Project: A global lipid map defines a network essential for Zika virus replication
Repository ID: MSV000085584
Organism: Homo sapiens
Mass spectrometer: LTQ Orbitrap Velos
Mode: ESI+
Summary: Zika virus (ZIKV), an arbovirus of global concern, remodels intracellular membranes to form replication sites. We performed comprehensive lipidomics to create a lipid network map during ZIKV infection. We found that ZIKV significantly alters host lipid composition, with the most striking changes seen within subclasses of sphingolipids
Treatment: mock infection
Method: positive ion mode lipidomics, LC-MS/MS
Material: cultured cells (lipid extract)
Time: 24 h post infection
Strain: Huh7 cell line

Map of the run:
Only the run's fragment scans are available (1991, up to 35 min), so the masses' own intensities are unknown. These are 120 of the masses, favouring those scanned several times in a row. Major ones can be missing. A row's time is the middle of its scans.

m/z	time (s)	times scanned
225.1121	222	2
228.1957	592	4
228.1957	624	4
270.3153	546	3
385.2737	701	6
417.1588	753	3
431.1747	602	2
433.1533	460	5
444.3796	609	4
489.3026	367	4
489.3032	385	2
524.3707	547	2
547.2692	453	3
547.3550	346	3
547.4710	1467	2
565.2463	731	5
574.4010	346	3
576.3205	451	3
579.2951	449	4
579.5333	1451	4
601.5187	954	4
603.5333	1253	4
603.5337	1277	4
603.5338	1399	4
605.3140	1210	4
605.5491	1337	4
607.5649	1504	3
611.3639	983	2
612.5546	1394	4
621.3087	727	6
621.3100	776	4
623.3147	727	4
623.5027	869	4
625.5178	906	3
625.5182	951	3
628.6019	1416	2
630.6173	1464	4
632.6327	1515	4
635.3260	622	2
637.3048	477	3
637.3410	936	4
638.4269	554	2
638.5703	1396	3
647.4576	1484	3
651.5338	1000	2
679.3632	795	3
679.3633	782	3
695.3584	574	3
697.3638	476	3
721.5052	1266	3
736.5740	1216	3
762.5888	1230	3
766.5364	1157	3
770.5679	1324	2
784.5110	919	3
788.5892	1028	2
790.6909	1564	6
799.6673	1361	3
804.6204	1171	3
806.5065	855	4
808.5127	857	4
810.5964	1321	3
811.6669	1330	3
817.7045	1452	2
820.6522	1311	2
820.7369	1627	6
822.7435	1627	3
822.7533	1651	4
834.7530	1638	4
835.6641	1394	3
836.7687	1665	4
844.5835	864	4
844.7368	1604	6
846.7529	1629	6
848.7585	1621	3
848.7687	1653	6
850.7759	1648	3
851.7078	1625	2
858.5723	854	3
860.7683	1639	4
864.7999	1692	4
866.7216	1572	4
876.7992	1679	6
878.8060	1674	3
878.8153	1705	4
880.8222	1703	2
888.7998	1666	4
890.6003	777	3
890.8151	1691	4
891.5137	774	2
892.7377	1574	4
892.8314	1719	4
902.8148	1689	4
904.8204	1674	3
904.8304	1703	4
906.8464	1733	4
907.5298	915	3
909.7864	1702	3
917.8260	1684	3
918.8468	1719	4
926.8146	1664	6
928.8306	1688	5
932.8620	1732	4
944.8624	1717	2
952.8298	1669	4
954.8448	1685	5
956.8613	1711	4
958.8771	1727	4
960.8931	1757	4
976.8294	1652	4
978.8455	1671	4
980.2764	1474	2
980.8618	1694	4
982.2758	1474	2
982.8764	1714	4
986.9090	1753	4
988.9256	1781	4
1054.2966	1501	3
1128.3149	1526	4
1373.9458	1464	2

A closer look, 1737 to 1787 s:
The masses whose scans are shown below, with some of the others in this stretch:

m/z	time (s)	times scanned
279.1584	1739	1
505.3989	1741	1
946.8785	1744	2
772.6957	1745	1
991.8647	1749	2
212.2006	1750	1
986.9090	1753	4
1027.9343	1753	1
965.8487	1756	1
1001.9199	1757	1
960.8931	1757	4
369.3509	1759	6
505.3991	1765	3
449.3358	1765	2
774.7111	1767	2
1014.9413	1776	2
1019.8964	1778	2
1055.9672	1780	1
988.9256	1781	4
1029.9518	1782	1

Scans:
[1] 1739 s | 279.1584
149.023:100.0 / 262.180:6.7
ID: Ion C16H23O4+, likely [M+H]+ of C16H22O4; structure open. Likely class: Benzene and substituted derivatives.
Structure candidates for C16H22O4 [M+H]+, most likely first:
- Dibutyl phthalate, CCCCOC(=O)c1ccccc1C(=O)OCCCC (0.29)
- Diisobutyl phthalate, CC(C)COC(=O)c1ccccc1C(=O)OCC(C)C (0.08)
- MEHP, CCCCC(CC)COC(=O)c1ccccc1C(=O)O (0.06)
- Octyl hydrogen phthalate, CCCCCCCCOC(=O)c1ccccc1C(=O)O (0.06)
- none of these (0.51)
Annotated peaks:
- 149.023 C8H5O3+

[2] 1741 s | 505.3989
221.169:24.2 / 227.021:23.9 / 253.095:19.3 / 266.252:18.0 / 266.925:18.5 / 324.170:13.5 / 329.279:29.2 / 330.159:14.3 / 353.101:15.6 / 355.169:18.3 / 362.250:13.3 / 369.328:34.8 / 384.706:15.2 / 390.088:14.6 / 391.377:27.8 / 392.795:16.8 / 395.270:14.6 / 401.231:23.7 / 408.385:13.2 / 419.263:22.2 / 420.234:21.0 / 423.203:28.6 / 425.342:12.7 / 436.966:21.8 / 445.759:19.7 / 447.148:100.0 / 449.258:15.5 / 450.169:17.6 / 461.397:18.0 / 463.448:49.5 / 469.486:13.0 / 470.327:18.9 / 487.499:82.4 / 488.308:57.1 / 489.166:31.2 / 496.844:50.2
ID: Best ion formula, uncertain: C30H53N2O4+. This scan alone may not settle the call.

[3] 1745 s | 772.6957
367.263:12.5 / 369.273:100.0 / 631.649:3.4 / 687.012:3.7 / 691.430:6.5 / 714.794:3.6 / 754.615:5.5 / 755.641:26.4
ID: Best ion formula, uncertain: C53H90NO2+. This scan alone may not settle the call. Much of the strong signal is not assigned to this ion.

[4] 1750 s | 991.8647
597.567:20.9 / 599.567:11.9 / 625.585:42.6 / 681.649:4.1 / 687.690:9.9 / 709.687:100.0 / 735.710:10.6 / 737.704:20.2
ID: The ion is C63H116NaO6+. This scan alone may not settle the call.

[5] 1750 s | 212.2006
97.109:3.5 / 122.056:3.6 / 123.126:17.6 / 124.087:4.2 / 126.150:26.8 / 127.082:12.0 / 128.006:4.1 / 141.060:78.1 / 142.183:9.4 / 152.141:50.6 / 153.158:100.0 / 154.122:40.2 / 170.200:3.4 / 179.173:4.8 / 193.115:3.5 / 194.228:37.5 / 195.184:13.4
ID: Best ion formula, uncertain: C13H26NO+. Much of the strong signal is not assigned to this ion.

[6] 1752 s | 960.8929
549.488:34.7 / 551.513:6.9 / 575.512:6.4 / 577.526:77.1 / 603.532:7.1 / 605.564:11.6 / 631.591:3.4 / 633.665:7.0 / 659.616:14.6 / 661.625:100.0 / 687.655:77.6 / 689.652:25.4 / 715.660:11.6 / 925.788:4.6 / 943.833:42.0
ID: The ion is C61H118NO6+.

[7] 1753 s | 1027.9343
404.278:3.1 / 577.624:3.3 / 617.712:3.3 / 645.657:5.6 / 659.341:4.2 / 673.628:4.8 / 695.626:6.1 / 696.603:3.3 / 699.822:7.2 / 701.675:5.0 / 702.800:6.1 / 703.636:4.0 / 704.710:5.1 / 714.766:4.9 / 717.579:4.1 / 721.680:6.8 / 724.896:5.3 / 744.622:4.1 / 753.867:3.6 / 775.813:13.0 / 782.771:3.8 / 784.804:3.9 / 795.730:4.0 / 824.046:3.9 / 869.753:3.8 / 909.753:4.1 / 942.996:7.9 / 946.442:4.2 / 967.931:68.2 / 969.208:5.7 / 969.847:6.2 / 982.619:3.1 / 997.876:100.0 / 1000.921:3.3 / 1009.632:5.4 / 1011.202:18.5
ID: Best ion formula, uncertain: C65H123N2O6+. Another ion of the same compound would help confirm this.

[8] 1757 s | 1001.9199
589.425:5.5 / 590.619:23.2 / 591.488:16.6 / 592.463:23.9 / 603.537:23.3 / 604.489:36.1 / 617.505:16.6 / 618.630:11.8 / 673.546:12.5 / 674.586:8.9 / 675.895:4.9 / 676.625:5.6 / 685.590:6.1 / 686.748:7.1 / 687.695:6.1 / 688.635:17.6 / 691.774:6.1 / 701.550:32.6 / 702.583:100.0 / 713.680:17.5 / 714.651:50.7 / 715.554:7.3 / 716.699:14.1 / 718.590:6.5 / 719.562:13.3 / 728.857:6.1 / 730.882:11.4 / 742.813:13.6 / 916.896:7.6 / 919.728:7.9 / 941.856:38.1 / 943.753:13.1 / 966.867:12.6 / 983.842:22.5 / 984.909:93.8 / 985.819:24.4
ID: Best ion formula, uncertain: C63H121N2O6+. Another ion of the same compound would help confirm this.

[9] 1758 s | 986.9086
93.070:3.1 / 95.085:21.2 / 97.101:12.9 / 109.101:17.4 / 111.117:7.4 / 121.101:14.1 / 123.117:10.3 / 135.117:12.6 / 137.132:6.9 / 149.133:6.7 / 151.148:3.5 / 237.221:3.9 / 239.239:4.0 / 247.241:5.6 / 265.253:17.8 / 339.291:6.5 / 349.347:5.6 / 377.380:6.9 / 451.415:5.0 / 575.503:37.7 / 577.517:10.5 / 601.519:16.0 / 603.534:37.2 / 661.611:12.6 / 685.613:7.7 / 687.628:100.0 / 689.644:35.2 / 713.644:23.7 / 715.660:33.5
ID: [M+NH4]+ of TG 60:3, C63H116O6 (rule-based lipid annotation). Only the total of carbons and double bonds is known.
Annotated peaks:
- 715.660 C47H87O4+
- 713.644 C47H85O4+
- 689.644 C45H85O4+
- 687.628 C45H83O4+
- 685.613 C45H81O4+
- 661.611 C43H81O4+
- 603.534 C39H71O4+
- 601.519 C39H69O4+
- 577.517 C37H69O4+
- 575.503 C37H67O4+
- 451.415 C29H55O3+
- 349.347 C24H45O+
- 265.253 C18H33O+
- 247.241 C18H31+
- 149.133 C11H17+
- 137.132 C10H17+
- 135.117 C10H15+
- 123.117 C9H15+
- 121.101 C9H13+
- 111.117 C8H15+
- 109.101 C8H13+
- 97.101 C7H13+
- 95.085 C7H11+

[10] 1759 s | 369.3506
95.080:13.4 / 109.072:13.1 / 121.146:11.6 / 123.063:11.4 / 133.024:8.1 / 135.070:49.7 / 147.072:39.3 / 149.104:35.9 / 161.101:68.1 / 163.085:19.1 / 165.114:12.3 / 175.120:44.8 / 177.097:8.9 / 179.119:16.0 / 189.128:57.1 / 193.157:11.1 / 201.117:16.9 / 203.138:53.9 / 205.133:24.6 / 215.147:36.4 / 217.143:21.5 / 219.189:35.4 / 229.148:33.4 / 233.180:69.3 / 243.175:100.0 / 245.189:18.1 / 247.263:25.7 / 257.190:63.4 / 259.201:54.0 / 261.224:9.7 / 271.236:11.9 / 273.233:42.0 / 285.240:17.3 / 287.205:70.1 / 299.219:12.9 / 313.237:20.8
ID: The ion is C27H45+. This scan alone may not settle the call. Much of the strong signal is not assigned to this ion.

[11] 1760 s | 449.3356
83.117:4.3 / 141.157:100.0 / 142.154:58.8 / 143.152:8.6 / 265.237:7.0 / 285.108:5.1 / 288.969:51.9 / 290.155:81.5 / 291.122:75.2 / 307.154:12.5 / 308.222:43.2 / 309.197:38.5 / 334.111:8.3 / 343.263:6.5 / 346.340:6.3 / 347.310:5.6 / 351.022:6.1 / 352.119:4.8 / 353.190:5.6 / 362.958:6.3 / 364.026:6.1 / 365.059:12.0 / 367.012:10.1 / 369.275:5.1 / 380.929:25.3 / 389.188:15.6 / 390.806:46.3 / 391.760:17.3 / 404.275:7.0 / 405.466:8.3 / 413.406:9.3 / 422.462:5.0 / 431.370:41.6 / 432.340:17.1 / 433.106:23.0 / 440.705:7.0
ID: Best ion formula, uncertain: C26H45N2O4+. This scan alone may not settle the call. Much of the strong signal is not assigned to this ion.

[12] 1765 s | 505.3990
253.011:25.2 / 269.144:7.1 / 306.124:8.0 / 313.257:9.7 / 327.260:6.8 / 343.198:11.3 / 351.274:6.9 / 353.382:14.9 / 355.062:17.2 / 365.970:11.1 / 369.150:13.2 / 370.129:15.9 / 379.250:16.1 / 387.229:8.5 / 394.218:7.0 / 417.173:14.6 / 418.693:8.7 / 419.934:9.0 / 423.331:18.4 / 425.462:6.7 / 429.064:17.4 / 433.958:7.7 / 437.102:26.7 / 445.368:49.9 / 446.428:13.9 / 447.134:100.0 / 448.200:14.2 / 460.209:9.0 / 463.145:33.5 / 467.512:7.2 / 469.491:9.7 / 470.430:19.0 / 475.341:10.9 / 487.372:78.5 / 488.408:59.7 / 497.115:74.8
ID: Best ion formula, uncertain: C30H53N2O4+. This scan alone may not settle the call. Much of the strong signal is not assigned to this ion.

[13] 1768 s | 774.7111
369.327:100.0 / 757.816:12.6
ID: Best ion formula, uncertain: C53H92NO2+. This scan alone may not settle the call. Much of the strong signal is not assigned to this ion.

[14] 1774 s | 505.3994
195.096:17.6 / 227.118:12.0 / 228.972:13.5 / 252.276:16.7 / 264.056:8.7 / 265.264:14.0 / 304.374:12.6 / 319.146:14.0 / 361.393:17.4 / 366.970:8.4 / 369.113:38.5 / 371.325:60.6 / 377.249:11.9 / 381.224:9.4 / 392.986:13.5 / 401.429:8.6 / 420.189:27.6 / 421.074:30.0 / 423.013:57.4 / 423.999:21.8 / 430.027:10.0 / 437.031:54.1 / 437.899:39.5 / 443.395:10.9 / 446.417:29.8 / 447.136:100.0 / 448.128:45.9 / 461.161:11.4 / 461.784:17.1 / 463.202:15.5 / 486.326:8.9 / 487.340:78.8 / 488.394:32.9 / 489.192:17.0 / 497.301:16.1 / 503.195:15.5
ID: Best ion formula, uncertain: C30H53N2O4+. This scan alone may not settle the call. Much of the strong signal is not assigned to this ion.

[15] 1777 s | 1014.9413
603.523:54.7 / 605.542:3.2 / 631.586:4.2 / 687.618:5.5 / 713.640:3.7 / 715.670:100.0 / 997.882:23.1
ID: Best ion formula, uncertain: C65H124NO6+. This scan alone may not settle the call.
Annotated peaks:
- 631.586 C38H79O6+
- 603.523 C38H69NO4+•

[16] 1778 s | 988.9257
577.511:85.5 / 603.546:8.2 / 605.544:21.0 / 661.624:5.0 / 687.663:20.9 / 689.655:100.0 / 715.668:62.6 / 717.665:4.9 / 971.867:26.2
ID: The ion is C63H122NO6+. This scan alone may not settle the call.

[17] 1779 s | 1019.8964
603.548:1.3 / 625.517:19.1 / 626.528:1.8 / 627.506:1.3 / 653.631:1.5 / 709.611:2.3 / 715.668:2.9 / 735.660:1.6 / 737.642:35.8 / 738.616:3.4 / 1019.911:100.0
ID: Ion C65H120NaO6+, likely [M+Na]+ of C65H120O6; structure open. Likely class: Glycerolipids. This scan alone may not settle the call.
Annotated peaks:
- 735.660 C48H88NaO3+

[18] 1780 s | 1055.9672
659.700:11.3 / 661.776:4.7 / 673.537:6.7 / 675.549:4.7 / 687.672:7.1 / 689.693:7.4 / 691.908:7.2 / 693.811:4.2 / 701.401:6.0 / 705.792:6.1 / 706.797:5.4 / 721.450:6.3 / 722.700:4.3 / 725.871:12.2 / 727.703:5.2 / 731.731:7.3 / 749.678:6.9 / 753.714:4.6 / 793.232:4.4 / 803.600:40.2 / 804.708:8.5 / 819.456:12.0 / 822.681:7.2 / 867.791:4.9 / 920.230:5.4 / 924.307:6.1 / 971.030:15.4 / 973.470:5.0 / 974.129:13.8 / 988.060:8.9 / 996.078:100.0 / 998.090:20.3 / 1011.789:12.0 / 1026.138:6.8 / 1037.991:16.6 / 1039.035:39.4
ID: Best ion formula, uncertain: C67H127N2O6+. Another ion of the same compound would help confirm this.

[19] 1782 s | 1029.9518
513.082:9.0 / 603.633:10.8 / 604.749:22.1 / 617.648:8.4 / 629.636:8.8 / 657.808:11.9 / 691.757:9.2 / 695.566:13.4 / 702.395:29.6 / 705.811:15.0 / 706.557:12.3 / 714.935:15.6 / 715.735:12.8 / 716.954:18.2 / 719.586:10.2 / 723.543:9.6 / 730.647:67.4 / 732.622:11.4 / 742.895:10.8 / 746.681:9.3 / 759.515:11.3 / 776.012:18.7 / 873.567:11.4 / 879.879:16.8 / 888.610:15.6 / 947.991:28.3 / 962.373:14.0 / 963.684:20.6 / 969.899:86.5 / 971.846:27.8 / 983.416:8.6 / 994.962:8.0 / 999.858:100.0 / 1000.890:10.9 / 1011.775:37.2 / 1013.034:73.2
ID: The ion is C65H125N2O6+. Another ion of the same compound would help confirm this.

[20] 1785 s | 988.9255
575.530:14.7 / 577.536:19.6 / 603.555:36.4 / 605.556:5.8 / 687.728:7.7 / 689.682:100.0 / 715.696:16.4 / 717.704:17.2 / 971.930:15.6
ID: Best ion formula, uncertain: C63H122NO6+.
Annotated peaks:
- 715.696 C48H91O3+
- 689.682 C46H89O3+
- 603.555 C36H75O6+

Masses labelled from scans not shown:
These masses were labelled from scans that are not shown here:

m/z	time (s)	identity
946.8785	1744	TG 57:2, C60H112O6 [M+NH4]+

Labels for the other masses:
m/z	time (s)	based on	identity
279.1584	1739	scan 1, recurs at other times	probably C16H22O4 [M+H]+ (perhaps background, or a peak's tail)
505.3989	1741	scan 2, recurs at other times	tentatively C30H53N2O4+ (perhaps background, or a peak's tail)
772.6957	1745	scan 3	tentatively C53H90NO2+ (the spectrum may be mixed)
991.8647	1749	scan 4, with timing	probably [M+Na]+ of the molecule that gives 986.9090 (TG 60:3)
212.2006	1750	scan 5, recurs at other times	tentatively C13H26NO+ (the spectrum may be mixed) (perhaps background, or a peak's tail)
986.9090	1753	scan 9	TG 60:3, C63H116O6 [M+NH4]+
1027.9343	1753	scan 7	tentatively C65H123N2O6+
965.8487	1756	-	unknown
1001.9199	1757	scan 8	tentatively C63H121N2O6+
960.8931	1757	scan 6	probably C61H118NO6+
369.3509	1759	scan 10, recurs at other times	probably C27H45+ (the spectrum may be mixed) (perhaps background, or a peak's tail)
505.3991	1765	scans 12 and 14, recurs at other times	tentatively C30H53N2O4+ (the spectrum may be mixed) (perhaps background, or a peak's tail)
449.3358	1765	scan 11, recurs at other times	tentatively C26H45N2O4+ (the spectrum may be mixed) (perhaps background, or a peak's tail)
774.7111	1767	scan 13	tentatively C53H92NO2+ (the spectrum may be mixed)
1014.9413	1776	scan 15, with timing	probably [M+NH4]+ of the molecule that gives 1019.8964 (C65H120O6)
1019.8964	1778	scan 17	probably C65H120O6 [M+Na]+
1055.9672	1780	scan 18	tentatively C67H127N2O6+
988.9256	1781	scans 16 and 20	probably C63H122NO6+
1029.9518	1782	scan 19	probably C65H125N2O6+

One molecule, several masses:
- At 1753 s, 2 masses probably come from one molecule, TG 60:3 (C63H116O6): 986.9090 [M+NH4]+ and 991.8647 [M+Na]+.
- At 1778 s, 2 masses probably come from one molecule, C65H120O6: 1019.8964 [M+Na]+ and 1014.9413 [M+NH4]+.